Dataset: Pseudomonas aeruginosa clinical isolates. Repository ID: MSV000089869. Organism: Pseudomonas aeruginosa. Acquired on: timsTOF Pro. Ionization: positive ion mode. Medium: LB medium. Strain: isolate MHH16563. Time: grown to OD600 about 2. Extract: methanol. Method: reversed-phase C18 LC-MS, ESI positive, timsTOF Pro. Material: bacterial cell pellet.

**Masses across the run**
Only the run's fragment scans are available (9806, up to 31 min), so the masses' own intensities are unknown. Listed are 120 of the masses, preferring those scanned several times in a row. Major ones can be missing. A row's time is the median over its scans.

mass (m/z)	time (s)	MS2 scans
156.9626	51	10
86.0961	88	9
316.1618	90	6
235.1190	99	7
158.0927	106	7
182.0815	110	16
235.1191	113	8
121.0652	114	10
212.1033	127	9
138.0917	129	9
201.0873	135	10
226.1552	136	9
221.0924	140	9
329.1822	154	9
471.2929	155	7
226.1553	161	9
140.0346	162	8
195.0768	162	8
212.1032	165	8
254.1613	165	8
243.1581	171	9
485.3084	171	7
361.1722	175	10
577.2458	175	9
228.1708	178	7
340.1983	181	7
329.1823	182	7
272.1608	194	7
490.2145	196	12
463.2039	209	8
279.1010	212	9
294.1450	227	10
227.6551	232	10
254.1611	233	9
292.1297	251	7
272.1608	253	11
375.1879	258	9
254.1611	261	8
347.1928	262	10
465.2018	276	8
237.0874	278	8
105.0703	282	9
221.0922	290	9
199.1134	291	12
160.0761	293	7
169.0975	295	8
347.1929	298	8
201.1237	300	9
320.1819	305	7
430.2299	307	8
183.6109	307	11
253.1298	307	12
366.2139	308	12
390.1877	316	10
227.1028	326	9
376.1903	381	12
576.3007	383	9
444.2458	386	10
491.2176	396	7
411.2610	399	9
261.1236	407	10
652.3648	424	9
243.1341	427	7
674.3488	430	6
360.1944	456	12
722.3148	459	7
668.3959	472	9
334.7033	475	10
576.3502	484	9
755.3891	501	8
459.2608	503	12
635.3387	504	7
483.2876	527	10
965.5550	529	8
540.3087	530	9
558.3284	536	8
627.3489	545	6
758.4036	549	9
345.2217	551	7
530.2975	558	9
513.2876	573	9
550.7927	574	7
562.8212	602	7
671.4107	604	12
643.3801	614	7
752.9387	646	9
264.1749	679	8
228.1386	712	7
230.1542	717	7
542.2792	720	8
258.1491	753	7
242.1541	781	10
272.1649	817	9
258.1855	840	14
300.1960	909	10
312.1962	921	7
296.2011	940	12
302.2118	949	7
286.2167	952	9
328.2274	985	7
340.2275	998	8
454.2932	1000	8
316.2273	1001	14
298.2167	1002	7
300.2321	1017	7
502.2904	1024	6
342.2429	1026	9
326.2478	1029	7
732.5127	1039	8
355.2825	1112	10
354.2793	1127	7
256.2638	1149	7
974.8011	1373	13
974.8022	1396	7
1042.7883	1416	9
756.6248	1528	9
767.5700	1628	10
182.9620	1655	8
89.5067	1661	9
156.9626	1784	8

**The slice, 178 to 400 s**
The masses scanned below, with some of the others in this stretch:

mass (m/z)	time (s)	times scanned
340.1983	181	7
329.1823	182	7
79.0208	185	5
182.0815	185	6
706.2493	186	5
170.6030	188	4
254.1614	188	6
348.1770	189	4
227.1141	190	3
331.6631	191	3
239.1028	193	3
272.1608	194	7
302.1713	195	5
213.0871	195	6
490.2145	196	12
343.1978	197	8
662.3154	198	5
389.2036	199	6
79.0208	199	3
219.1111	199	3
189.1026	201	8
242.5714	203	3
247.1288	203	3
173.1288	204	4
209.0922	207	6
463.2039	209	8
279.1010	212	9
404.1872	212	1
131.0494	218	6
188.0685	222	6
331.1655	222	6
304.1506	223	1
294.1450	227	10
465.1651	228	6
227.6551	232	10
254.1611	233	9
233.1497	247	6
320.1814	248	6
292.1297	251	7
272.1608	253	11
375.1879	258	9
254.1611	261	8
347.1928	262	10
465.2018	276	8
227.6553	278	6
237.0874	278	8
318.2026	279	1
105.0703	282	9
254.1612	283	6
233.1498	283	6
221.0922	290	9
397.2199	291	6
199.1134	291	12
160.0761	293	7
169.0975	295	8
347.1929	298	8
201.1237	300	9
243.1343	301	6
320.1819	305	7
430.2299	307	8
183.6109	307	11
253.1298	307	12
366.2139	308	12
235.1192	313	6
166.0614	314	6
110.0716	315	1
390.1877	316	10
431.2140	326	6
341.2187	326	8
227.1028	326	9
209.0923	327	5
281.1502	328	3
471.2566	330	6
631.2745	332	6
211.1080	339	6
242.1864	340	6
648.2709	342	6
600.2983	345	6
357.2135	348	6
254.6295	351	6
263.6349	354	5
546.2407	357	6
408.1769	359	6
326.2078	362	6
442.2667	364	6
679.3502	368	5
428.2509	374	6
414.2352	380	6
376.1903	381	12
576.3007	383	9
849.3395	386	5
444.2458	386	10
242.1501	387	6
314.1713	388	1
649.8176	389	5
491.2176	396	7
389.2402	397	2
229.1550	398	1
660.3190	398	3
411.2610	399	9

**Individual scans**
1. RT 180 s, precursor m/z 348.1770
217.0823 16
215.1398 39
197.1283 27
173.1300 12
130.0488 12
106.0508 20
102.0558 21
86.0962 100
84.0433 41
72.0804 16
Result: [M+H]+ of C14H25N3O7; a weak lead is Glu-Leu-Ser, CC(C)CC(NC(=O)C(N)CCC(=O)O)C(=O)NC(CO)C(=O)O or something close to it. Estimated probability 0.50.
Possible structures for C14H25N3O7 [M+H]+ (probability):
- Glu-Leu-Ser, CC(C)CC(NC(=O)C(N)CCC(=O)O)C(=O)NC(CO)C(=O)O (4%)
- Leu-Glu-Ser, CC(C)CC(N)C(=O)NC(CCC(=O)O)C(=O)NC(CO)C(=O)O (4%)
- Ile-Glu-Ser, CCC(C)C(N)C(=O)NC(CCC(=O)O)C(=O)NC(CO)C(=O)O (4%)
- something else (88%)
Peak assignments:
- m/z 72.0804 C4H10N+
- m/z 86.0962 C5H12N+
- m/z 102.0558 C4H8NO2+
- m/z 106.0508 C3H8NO3+
- m/z 197.1283 C10H17N2O2+
- m/z 215.1398 C10H19N2O3+
- m/z 217.0823 C8H13N2O5+

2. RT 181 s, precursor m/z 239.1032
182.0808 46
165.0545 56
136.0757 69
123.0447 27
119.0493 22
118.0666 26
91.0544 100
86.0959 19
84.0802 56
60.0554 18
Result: [M+H]+ of C11H14N2O4; a weak lead is Gly-Tyr, NCC(=O)NC(Cc1ccc(O)cc1)C(=O)O or something close to it. Estimated probability 0.61.
Peak assignments:
- m/z 84.0802 C5H10N+
- m/z 86.0959 C5H12N+
- m/z 91.0544 C7H7+
- m/z 119.0493 C8H7O+
- m/z 123.0447 C7H7O2+
- m/z 136.0757 C8H10NO+
- m/z 165.0545 C9H9O3+
- m/z 182.0808 C9H12NO3+

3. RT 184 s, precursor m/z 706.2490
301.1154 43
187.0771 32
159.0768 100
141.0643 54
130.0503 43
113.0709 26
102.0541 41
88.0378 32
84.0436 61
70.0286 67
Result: By mass alone: 159.0768 C6H11N2O3+, 130.0503 C5H8NO3+, 113.0709 C5H9N2O+, 70.0286 C3H4NO+.

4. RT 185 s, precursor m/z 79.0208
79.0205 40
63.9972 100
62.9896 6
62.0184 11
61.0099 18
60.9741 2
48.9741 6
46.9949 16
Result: [M+H]+ of C2H6OS, probably Dimethyl sulfoxide, C[S+](C)[O-]. Estimated probability 0.78.
Possible structures for C2H6OS [M+H]+ (probability):
- Dimethyl sulfoxide, C[S+](C)[O-] (78%)
- something else (22%)
Peak assignments:
- m/z 46.9949 CH3S+
- m/z 48.9741 HOS+
- m/z 61.0099 C2H5S+
- m/z 62.9896 CH3OS+
- m/z 79.0205 C2H7OS+ precursor

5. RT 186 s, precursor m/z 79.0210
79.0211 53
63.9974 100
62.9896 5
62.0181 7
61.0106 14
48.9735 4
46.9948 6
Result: [M+H]+ of C2H6OS, probably Dimethyl sulfoxide, C[S+](C)[O-]. Estimated probability 0.78.
Possible structures for C2H6OS [M+H]+ (probability):
- Dimethyl sulfoxide, C[S+](C)[O-] (78%)
- something else (22%)
Peak assignments:
- m/z 46.9948 CH3S+
- m/z 61.0106 C2H5S+
- m/z 62.9896 CH3OS+
- m/z 79.0211 C2H7OS+ precursor

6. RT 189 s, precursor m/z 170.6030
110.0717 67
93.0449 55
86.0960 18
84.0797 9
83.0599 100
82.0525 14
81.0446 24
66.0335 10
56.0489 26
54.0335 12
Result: Unassigned.

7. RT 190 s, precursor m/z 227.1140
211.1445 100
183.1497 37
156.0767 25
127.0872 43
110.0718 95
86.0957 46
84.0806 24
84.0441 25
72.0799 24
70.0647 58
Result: C9H15N4O3+; most likely C9H14N4O3 as [M+H]+. No structure assigned. Estimated probability 0.93. Likely class: Carboxylic acids and derivatives.
Peak assignments:
- m/z 70.0647 C4H8N+
- m/z 72.0799 C4H10N+
- m/z 84.0441 C4H6NO+
- m/z 84.0806 C5H10N+
- m/z 86.0957 C5H12N+
- m/z 110.0718 C5H8N3+
- m/z 127.0872 C6H11N2O+
- m/z 156.0767 C6H10N3O2+

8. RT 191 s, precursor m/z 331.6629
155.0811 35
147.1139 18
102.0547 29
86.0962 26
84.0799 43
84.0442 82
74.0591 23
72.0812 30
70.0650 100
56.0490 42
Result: By mass alone: 102.0547 C4H8NO2+, 86.0962 C5H12N+, 84.0442 C4H6NO+, 72.0812 C4H10N+, 70.0650 C4H8N+, 56.0490 C3H6N+.

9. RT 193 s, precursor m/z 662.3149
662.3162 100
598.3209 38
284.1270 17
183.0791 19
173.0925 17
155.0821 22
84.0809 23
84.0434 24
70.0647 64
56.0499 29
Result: Tentative composition C30H44N7O10+. The call may need more than this one scan. Estimated probability 0.63.
Peak assignments:
- m/z 56.0499 C3H6N+
- m/z 70.0647 C4H8N+
- m/z 84.0809 C5H10N+
- m/z 155.0821 C7H11N2O2+
- m/z 173.0925 C7H13N2O3+
- m/z 183.0791 C11H9N3+•
- m/z 662.3162 C30H44N7O10+ precursor

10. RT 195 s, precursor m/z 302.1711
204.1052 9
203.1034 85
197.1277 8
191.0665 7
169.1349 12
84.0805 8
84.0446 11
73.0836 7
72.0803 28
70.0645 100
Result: [M+H]+ of C13H23N3O5; a weak lead is Val-Pro-Ser, CC(C)C(N)C(=O)N1CCCC1C(=O)NC(CO)C(=O)O or something close to it. Estimated probability 0.55.
Peak assignments:
- m/z 70.0645 C4H8N+
- m/z 72.0803 C4H10N+
- m/z 84.0446 C4H6NO+
- m/z 84.0805 C5H10N+
- m/z 191.0665 C6H11N2O5+
- m/z 203.1034 C8H15N2O4+

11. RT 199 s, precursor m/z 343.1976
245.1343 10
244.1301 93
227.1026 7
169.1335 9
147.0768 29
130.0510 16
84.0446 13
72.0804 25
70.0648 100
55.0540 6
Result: [M+H]+ of C15H26N4O5; a weak lead is Val-Pro-Gln, CC(C)C(N)C(=O)N1CCCC1C(=O)NC(CCC(N)=O)C(=O)O or something close to it. Estimated probability 0.60.
Peak assignments:
- m/z 55.0540 C4H7+
- m/z 70.0648 C4H8N+
- m/z 72.0804 C4H10N+
- m/z 84.0446 C4H6NO+
- m/z 130.0510 C5H8NO3+
- m/z 147.0768 C5H11N2O3+
- m/z 169.1335 C9H17N2O+
- m/z 227.1026 C10H15N2O4+
- m/z 244.1301 C10H18N3O4+

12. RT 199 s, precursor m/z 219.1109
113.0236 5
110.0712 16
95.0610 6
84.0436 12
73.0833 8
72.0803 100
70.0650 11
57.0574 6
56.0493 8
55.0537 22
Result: By mass alone: 110.0712 C5H8N3+, 95.0610 C5H7N2+, 72.0803 C4H10N+, 70.0650 C4H8N+, 56.0493 C3H6N+, 55.0537 C4H7+.

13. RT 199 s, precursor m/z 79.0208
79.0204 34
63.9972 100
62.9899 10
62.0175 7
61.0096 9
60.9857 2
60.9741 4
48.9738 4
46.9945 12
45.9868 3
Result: [M+H]+ of C2H6OS, probably Dimethyl sulfoxide, C[S+](C)[O-]. Estimated probability 0.78.
Possible structures for C2H6OS [M+H]+ (probability):
- Dimethyl sulfoxide, C[S+](C)[O-] (78%)
- something else (22%)
Peak assignments:
- m/z 46.9945 CH3S+
- m/z 62.9899 CH3OS+
- m/z 79.0204 C2H7OS+ precursor

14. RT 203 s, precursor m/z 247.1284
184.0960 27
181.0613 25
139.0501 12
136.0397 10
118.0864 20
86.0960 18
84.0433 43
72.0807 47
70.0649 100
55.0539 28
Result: C10H19N2O5+; most likely C10H18N2O5 as [M+H]+. No structure assigned. A better scan would help confirm this. Estimated probability 0.73.
Possible structures for C10H18N2O5 [M+H]+ (probability):
- gamma-glutamylvaline, CC(C)C(NC(=O)CCC(N)C(=O)O)C(=O)O (27%)
- 2-amino-5-[[(1S)-1-carboxybutyl]amino]-5-oxopentanoic acid, CCCC(NC(=O)CCC(N)C(=O)O)C(=O)O (16%)
- H-glu-val-oh, CC(C)C(NC(=O)C(N)CCC(=O)O)C(=O)O (3%)
- something else (54%)
Peak assignments:
- m/z 55.0539 C4H7+
- m/z 70.0649 C4H8N+
- m/z 72.0807 C4H10N+
- m/z 86.0960 C5H12N+
- m/z 118.0864 C5H12NO2+
- m/z 136.0397 C7H6NO2+
- m/z 181.0613 C8H9N2O3+

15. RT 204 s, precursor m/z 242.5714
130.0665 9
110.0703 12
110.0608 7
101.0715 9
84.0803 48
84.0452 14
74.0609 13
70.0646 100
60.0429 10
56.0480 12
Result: No confident match or formula.

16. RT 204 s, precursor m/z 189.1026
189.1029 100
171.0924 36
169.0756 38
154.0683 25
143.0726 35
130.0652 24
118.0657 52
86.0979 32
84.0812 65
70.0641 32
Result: C11H13N2O+; most likely C11H12N2O as [M+H]+. No structure assigned. Estimated probability 0.87.
Possible structures for C11H12N2O [M+H]+ (probability):
- Antipyrine, Cc1cc(=O)n(-c2ccccc2)n1C (16%)
- OC1CC2=Nc3ccccc3CN2C1 (in silico) (4%)
- something else (80%)
Peak assignments:
- m/z 84.0812 C5H10N+
- m/z 118.0657 C8H8N+
- m/z 130.0652 C9H8N+
- m/z 143.0726 C10H9N+•
- m/z 171.0924 C11H11N2+
- m/z 189.1029 C11H13N2O+ precursor

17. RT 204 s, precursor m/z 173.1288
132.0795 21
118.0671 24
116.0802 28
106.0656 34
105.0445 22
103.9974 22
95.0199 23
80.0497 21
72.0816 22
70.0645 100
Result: C8H17N2O2+; most likely C8H16N2O2 as [M+H]+. No structure assigned.

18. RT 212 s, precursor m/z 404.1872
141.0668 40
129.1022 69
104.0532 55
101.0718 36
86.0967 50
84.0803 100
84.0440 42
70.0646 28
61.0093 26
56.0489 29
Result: By mass alone: 129.1022 C6H13N2O+, 101.0718 C4H9N2O+, 86.0967 C5H12N+, 84.0803 C5H10N+, 84.0440 C4H6NO+, 70.0646 C4H8N+.

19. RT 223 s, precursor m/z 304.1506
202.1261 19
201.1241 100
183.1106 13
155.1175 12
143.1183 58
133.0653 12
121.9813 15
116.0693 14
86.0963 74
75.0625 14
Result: C12H22N3O6+; most likely C12H21N3O6 as [M+H]+. No structure assigned. Estimated probability 0.79.
Possible structures for C12H21N3O6 [M+H]+ (probability):
- Gly-Leu-Asp, CC(C)CC(NC(=O)CN)C(=O)NC(CC(=O)O)C(=O)O (35%)
- Asp-Leu-Gly, CC(C)CC(NC(=O)C(N)CC(=O)O)C(=O)NCC(=O)O (8%)
- Asp-Ile-Gly, CCC(C)C(NC(=O)C(N)CC(=O)O)C(=O)NCC(=O)O (5%)
- Gly-Ile-Asp, CCC(C)C(NC(=O)CN)C(=O)NC(CC(=O)O)C(=O)O (4%)
- something else (48%)
Peak assignments:
- m/z 86.0963 C5H12N+
- m/z 133.0653 C9H9O+
- m/z 143.1183 C7H15N2O+
- m/z 155.1175 C8H15N2O+
- m/z 201.1241 C9H17N2O3+

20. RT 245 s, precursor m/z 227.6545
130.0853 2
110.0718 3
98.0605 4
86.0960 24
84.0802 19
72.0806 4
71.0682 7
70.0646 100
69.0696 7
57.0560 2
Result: Not annotated.

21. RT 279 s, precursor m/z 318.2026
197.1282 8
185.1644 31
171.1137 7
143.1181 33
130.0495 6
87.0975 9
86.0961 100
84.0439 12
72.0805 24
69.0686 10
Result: C14H28N3O5+; most likely C14H27N3O5 as [M+H]+. No structure assigned. Estimated probability 0.90. Likely class: Polypeptides. A better scan would help confirm this.
Possible structures for C14H27N3O5 [M+H]+ (probability):
- Val-Ile-Ser, CCC(C)C(NC(=O)C(N)C(C)C)C(=O)NC(CO)C(=O)O (12%)
- Val-Leu-Ser, CC(C)CC(NC(=O)C(N)C(C)C)C(=O)NC(CO)C(=O)O (6%)
- Ile-Val-Ser, CCC(C)C(N)C(=O)NC(C(=O)NC(CO)C(=O)O)C(C)C (5%)
- Leu-Val-Ser, CC(C)CC(N)C(=O)NC(C(=O)NC(CO)C(=O)O)C(C)C (3%)
- something else (74%)
Peak assignments:
- m/z 72.0805 C4H10N+
- m/z 84.0439 C4H6NO+
- m/z 86.0961 C5H12N+
- m/z 130.0495 C5H8NO3+
- m/z 143.1181 C7H15N2O+
- m/z 171.1137 C8H15N2O2+
- m/z 185.1644 C10H21N2O+
- m/z 197.1282 C10H17N2O2+

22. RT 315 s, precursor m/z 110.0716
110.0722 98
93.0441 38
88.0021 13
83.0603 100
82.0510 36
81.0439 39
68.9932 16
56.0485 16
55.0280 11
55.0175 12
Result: C5H8N3+; most likely C5H7N3 as [M+H]+. No structure assigned. A better scan would help confirm this. Estimated probability 0.89.
Possible structures for C5H7N3 [M+H]+ (probability):
- 2-(1H-imidazol-5-yl)ethenamine, NC=Cc1cnc[nH]1 (6%)
- 3,4-diaminopyridine, N=c1cc[nH]cc1N (5%)
- 5-ethenyl-1H-imidazol-4-amine, C=Cc1[nH]cnc1N (3%)
- something else (86%)
Peak assignments:
- m/z 83.0603 C4H7N2+
- m/z 93.0441 C5H5N2+
- m/z 110.0722 C5H8N3+ precursor

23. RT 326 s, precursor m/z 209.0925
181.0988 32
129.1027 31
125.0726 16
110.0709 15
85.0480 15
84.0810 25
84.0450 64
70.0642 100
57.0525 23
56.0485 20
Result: Ion formula C10H13N2O3+; adduct and structure open. A better scan would help confirm this.

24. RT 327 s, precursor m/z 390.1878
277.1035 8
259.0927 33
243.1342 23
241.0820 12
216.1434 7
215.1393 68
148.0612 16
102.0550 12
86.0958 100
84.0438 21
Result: [M+H]+ of C16H27N3O8; a weak lead is Leu-Glu-Glu, CC(C)CC(N)C(=O)NC(CCC(=O)O)C(=O)NC(CCC(=O)O)C(=O)O or something close to it. Estimated probability 0.52.
Possible structures for C16H27N3O8 [M+H]+ (probability):
- Leu-Glu-Glu, CC(C)CC(N)C(=O)NC(CCC(=O)O)C(=O)NC(CCC(=O)O)C(=O)O (40%)
- Ile-Glu-Glu, CCC(C)C(N)C(=O)NC(CCC(=O)O)C(=O)NC(CCC(=O)O)C(=O)O (6%)
- something else (54%)
Peak assignments:
- m/z 84.0438 C4H6NO+
- m/z 86.0958 C5H12N+
- m/z 102.0550 C4H8NO2+
- m/z 148.0612 C5H10NO4+
- m/z 215.1393 C10H19N2O3+
- m/z 241.0820 C10H13N2O5+
- m/z 243.1342 C11H19N2O4+
- m/z 259.0927 C10H15N2O6+
- m/z 277.1035 C10H17N2O7+

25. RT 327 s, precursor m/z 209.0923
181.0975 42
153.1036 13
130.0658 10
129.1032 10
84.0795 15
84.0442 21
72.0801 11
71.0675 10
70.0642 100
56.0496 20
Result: Ion formula C10H13N2O3+; adduct and structure open. A better scan would help confirm this.

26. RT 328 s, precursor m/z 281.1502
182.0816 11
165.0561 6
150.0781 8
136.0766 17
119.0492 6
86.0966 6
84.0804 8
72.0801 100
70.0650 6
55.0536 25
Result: [M+H]+ of C14H20N2O4; probably Val-Tyr, CC(C)C(N)C(=O)NC(Cc1ccc(O)cc1)C(=O)O or a near isomer. Estimated probability 0.74. Likely class: Carboxylic acids and derivatives.
Peak assignments:
- m/z 55.0536 C4H7+
- m/z 70.0650 C4H8N+
- m/z 72.0801 C4H10N+
- m/z 84.0804 C5H10N+
- m/z 86.0966 C5H12N+
- m/z 119.0492 C8H7O+
- m/z 136.0766 C8H10NO+
- m/z 182.0816 C9H12NO3+

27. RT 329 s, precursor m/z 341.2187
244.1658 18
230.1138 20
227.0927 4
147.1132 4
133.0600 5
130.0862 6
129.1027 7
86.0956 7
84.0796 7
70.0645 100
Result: [M+H]+ of C16H28N4O4; probably prolylprolyllysine, NCCCCC(NC(=O)C1CCCN1C(=O)C1CCCN1)C(=O)O or a near isomer. Estimated probability 0.77.
Possible structures for C16H28N4O4 [M+H]+ (probability):
- prolylprolyllysine, NCCCCC(NC(=O)C1CCCN1C(=O)C1CCCN1)C(=O)O (31%)
- something else (69%)
Peak assignments:
- m/z 70.0645 C4H8N+
- m/z 129.1027 C6H13N2O+
- m/z 130.0862 C6H12NO2+
- m/z 133.0600 C4H9N2O3+
- m/z 230.1138 C9H16N3O4+
- m/z 244.1658 C11H22N3O3+

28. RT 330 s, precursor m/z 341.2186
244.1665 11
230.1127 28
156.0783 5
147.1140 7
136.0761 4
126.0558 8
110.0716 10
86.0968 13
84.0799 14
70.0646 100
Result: [M+H]+ of C16H28N4O4; probably prolylprolyllysine, NCCCCC(NC(=O)C1CCCN1C(=O)C1CCCN1)C(=O)O or a near isomer. Estimated probability 0.77.
Possible structures for C16H28N4O4 [M+H]+ (probability):
- prolylprolyllysine, NCCCCC(NC(=O)C1CCCN1C(=O)C1CCCN1)C(=O)O (31%)
- something else (69%)
Peak assignments:
- m/z 70.0646 C4H8N+
- m/z 86.0968 C5H12N+
- m/z 110.0716 C5H8N3+
- m/z 126.0558 C6H8NO2+
- m/z 136.0761 C8H10NO+
- m/z 147.1140 C6H15N2O2+
- m/z 244.1665 C11H22N3O3+

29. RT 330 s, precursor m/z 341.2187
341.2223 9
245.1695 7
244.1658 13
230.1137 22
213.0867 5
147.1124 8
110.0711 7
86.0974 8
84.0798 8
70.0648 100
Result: [M+H]+ of C16H28N4O4; probably prolylprolyllysine, NCCCCC(NC(=O)C1CCCN1C(=O)C1CCCN1)C(=O)O or a near isomer. Estimated probability 0.76. Likely class: Polypeptides.
Possible structures for C16H28N4O4 [M+H]+ (probability):
- prolylprolyllysine, NCCCCC(NC(=O)C1CCCN1C(=O)C1CCCN1)C(=O)O (30%)
- something else (70%)
Peak assignments:
- m/z 70.0648 C4H8N+
- m/z 86.0974 C5H12N+
- m/z 110.0711 C5H8N3+
- m/z 147.1124 C6H15N2O2+
- m/z 213.0867 C9H13N2O4+
- m/z 230.1137 C9H16N3O4+
- m/z 244.1658 C11H22N3O3+
- m/z 341.2223 C16H29N4O4+ precursor

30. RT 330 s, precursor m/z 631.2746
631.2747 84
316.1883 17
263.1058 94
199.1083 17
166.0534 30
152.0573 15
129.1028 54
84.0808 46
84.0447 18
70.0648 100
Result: Tentative composition C26H43N6O10S+. Estimated probability 0.67.
Peak assignments:
- m/z 70.0648 C4H8N+
- m/z 84.0447 C4H6NO+
- m/z 84.0808 C5H10N+
- m/z 129.1028 C6H13N2O+
- m/z 152.0573 C5H6N5O+
- m/z 166.0534 C5H12NO3S+
- m/z 199.1083 C9H15N2O3+
- m/z 631.2747 C26H43N6O10S+ precursor

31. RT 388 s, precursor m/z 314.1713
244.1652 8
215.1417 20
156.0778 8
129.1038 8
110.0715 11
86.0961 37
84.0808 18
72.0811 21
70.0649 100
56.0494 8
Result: Tentative composition C14H24N3O5+. Estimated probability 0.53.
Possible structures for C14H23N3O5 [M+H]+ (probability):
- Pro-Thr-Pro, CC(O)C(NC(=O)C1CCCN1)C(=O)N1CCCC1C(=O)O (8%)
- Thr-Pro-Pro, CC(O)C(N)C(=O)N1CCCC1C(=O)N1CCCC1C(=O)O (6%)
- something else (86%)
Peak assignments:
- m/z 56.0494 C3H6N+
- m/z 70.0649 C4H8N+
- m/z 72.0811 C4H10N+
- m/z 84.0808 C5H10N+
- m/z 86.0961 C5H12N+
- m/z 110.0715 C5H8N3+
- m/z 156.0778 C6H10N3O2+
- m/z 215.1417 C13H17N3+•
- m/z 244.1652 C11H22N3O3+

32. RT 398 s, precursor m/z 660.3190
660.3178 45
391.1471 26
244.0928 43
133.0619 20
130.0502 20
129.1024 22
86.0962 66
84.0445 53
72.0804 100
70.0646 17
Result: C27H46N7O12+; most likely C27H45N7O12 as [M+H]+. No structure assigned. Estimated probability 0.95. Likely class: Polypeptides.
Possible structures for C27H45N7O12 [M+H]+ (probability):
- CCC(C)C(N)C(=O)NCC(=O)NC(C(=O)NC(CC(=O)O)C(=O)NC(CCC(N)=O)C(=O)NC(CCC(=O)O)C(=O)O)C(C)C (in silico) (21%)
- something else (79%)
Peak assignments:
- m/z 70.0646 C4H8N+
- m/z 72.0804 C4H10N+
- m/z 84.0445 C4H6NO+
- m/z 86.0962 C5H12N+
- m/z 129.1024 C6H13N2O+
- m/z 130.0502 C5H8NO3+
- m/z 133.0619 C4H9N2O3+
- m/z 244.0928 C9H14N3O5+
- m/z 391.1471 C14H23N4O9+
- m/z 660.3178 C27H46N7O12+ precursor

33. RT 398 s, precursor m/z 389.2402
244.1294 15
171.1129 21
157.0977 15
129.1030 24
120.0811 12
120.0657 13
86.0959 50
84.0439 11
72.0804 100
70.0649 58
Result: C17H33N4O6+; most likely C17H32N4O6 as [M+H]+. No structure assigned. Estimated probability 0.99.
Possible structures for C17H32N4O6 [M+H]+ (probability):
- CCC(C)C(N)C(=O)NCC(=O)NC(C(=O)NC(C(=O)O)C(C)O)C(C)C (in silico) (12%)
- something else (88%)
Peak assignments:
- m/z 70.0649 C4H8N+
- m/z 72.0804 C4H10N+
- m/z 84.0439 C4H6NO+
- m/z 86.0959 C5H12N+
- m/z 120.0657 C4H10NO3+
- m/z 120.0811 C8H10N+
- m/z 129.1030 C6H13N2O+
- m/z 157.0977 C7H13N2O2+
- m/z 171.1129 C8H15N2O2+
- m/z 244.1294 C10H18N3O4+

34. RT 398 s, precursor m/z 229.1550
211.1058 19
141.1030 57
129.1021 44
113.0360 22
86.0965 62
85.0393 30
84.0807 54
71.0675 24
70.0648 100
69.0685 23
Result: Ion formula C11H21N2O3+; adduct and structure open. Estimated probability 0.92. Likely class: Carboxylic acids and derivatives.
Possible structures for C11H20N2O3 [M+H]+ (probability):
- Pro-ile, CCC(C)C(NC(=O)C1CCCN1)C(=O)O (14%)
- something else (86%)
Peak assignments:
- m/z 70.0648 C4H8N+
- m/z 84.0807 C5H10N+
- m/z 85.0393 C3H5N2O+
- m/z 86.0965 C5H12N+
- m/z 129.1021 C6H13N2O+
- m/z 141.1030 C7H13N2O+

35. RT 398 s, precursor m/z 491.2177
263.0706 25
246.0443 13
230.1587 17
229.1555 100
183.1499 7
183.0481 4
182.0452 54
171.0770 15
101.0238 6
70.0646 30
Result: Ion formula C20H35N4O8S+; adduct and structure open. Estimated probability 1.00.
Peak assignments:
- m/z 70.0646 C4H8N+
- m/z 101.0238 C4H5O3+
- m/z 171.0770 C7H11N2O3+
- m/z 182.0452 C8H8NO4+
- m/z 183.1499 C10H19N2O+
- m/z 229.1555 C11H21N2O3+
- m/z 246.0443 C9H12NO5S+

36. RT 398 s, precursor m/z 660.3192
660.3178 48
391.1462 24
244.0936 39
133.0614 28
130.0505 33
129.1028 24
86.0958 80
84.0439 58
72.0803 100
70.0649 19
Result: C27H46N7O12+; most likely C27H45N7O12 as [M+H]+. No structure assigned. Estimated probability 0.95.
Possible structures for C27H45N7O12 [M+H]+ (probability):
- CCC(C)C(N)C(=O)NCC(=O)NC(C(=O)NC(CC(=O)O)C(=O)NC(CCC(N)=O)C(=O)NC(CCC(=O)O)C(=O)O)C(C)C (in silico) (21%)
- something else (79%)
Peak assignments:
- m/z 70.0649 C4H8N+
- m/z 72.0803 C4H10N+
- m/z 84.0439 C4H6NO+
- m/z 86.0958 C5H12N+
- m/z 129.1028 C6H13N2O+
- m/z 130.0505 C5H8NO3+
- m/z 133.0614 C4H9N2O3+
- m/z 391.1462 C14H23N4O9+
- m/z 660.3178 C27H46N7O12+ precursor

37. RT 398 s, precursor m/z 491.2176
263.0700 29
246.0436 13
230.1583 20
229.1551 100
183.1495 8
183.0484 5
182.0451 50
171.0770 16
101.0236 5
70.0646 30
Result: Ion formula C20H35N4O8S+; adduct and structure open. Estimated probability 1.00.
Peak assignments:
- m/z 70.0646 C4H8N+
- m/z 101.0236 C4H5O3+
- m/z 171.0770 C7H11N2O3+
- m/z 182.0451 C8H8NO4+
- m/z 183.1495 C10H19N2O+
- m/z 229.1551 C11H21N2O3+
- m/z 246.0436 C9H12NO5S+

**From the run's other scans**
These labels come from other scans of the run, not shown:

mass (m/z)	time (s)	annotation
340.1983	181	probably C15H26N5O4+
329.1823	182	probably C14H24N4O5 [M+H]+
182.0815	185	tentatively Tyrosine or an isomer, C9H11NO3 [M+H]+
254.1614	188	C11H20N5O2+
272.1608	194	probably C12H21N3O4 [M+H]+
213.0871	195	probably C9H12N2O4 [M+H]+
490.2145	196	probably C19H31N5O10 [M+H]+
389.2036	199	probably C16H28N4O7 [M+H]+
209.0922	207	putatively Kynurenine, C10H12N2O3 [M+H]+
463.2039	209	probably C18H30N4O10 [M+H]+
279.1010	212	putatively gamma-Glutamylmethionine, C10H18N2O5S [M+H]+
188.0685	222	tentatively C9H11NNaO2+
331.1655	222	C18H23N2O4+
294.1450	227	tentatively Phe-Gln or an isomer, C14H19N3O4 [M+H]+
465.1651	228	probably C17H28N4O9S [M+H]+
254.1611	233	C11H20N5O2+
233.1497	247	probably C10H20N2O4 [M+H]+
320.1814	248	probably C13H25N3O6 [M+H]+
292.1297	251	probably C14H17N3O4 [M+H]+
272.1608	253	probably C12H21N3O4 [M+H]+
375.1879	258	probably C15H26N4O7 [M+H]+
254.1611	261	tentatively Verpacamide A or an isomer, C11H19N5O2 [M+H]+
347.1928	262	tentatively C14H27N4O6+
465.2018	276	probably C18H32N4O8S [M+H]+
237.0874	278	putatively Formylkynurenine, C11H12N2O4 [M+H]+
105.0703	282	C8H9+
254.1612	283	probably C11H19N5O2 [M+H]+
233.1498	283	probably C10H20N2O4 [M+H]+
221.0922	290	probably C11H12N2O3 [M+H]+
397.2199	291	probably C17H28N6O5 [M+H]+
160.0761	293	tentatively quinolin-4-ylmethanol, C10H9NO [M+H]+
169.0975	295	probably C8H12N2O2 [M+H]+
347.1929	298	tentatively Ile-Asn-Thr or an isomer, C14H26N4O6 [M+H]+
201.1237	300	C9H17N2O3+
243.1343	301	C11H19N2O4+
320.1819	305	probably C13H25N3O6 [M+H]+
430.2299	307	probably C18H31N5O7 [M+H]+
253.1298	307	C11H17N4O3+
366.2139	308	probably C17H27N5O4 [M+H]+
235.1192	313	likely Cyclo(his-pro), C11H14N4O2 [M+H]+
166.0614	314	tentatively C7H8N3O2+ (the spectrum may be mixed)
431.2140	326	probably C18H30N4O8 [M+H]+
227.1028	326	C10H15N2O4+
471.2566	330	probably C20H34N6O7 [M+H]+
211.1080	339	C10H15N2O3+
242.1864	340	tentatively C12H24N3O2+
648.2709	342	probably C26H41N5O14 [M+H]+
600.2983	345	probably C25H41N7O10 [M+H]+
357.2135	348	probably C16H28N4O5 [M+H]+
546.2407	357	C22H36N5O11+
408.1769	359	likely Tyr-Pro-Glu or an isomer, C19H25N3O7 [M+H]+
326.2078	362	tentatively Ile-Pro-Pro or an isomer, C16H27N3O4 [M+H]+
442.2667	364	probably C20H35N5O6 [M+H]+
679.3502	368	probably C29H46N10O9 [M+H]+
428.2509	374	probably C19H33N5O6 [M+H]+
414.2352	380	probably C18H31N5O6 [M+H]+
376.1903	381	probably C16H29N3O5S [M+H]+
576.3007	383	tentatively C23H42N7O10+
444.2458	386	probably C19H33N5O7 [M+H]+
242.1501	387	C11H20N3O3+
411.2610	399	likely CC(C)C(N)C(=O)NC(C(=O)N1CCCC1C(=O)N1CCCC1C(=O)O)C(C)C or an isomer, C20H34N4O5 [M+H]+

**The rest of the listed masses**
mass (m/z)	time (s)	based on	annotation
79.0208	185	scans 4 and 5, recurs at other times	likely Dimethyl sulfoxide, C2H6OS [M+H]+, usually a lab contaminant (perhaps background, or a peak's tail)
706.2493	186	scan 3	not assigned
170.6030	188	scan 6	not assigned
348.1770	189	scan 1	tentatively Glu-Leu-Ser or an isomer, C14H25N3O7 [M+H]+
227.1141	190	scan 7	probably C9H14N4O3 [M+H]+
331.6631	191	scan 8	not assigned
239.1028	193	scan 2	tentatively Gly-Tyr or an isomer, C11H14N2O4 [M+H]+
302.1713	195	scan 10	tentatively Val-Pro-Ser or an isomer, C13H23N3O5 [M+H]+
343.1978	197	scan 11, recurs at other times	tentatively Val-Pro-Gln or an isomer, C15H26N4O5 [M+H]+ (perhaps background, or a peak's tail)
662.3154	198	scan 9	tentatively C30H44N7O10+
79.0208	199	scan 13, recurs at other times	likely Dimethyl sulfoxide, C2H6OS [M+H]+, usually a lab contaminant (perhaps background, or a peak's tail)
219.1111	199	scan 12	not assigned
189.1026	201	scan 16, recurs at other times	probably C11H12N2O [M+H]+ (perhaps background, or a peak's tail)
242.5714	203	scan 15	not assigned
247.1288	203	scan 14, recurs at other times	probably C10H18N2O5 [M+H]+ (perhaps background, or a peak's tail)
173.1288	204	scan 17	probably C8H16N2O2 [M+H]+
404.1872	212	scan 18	not assigned
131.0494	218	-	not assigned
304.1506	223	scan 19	probably C12H21N3O6 [M+H]+
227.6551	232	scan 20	not assigned
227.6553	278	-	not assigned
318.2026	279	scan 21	probably C14H27N3O5 [M+H]+
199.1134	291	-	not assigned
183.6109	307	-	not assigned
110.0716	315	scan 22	probably C5H7N3 [M+H]+
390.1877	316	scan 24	tentatively Leu-Glu-Glu or an isomer, C16H27N3O8 [M+H]+
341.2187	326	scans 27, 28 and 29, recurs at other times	likely prolylprolyllysine or an isomer, C16H28N4O4 [M+H]+ (perhaps background, or a peak's tail)
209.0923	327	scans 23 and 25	probably C10H13N2O3+
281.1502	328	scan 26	likely Val-Tyr or an isomer, C14H20N2O4 [M+H]+
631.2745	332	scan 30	tentatively C26H43N6O10S+
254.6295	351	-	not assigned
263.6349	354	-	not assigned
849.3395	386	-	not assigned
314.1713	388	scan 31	tentatively C14H24N3O5+
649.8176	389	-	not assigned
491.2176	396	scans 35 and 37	C20H35N4O8S+
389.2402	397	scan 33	probably C17H32N4O6 [M+H]+
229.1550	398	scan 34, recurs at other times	C11H21N2O3+ (perhaps background, or a peak's tail)
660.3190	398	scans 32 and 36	probably C27H45N7O12 [M+H]+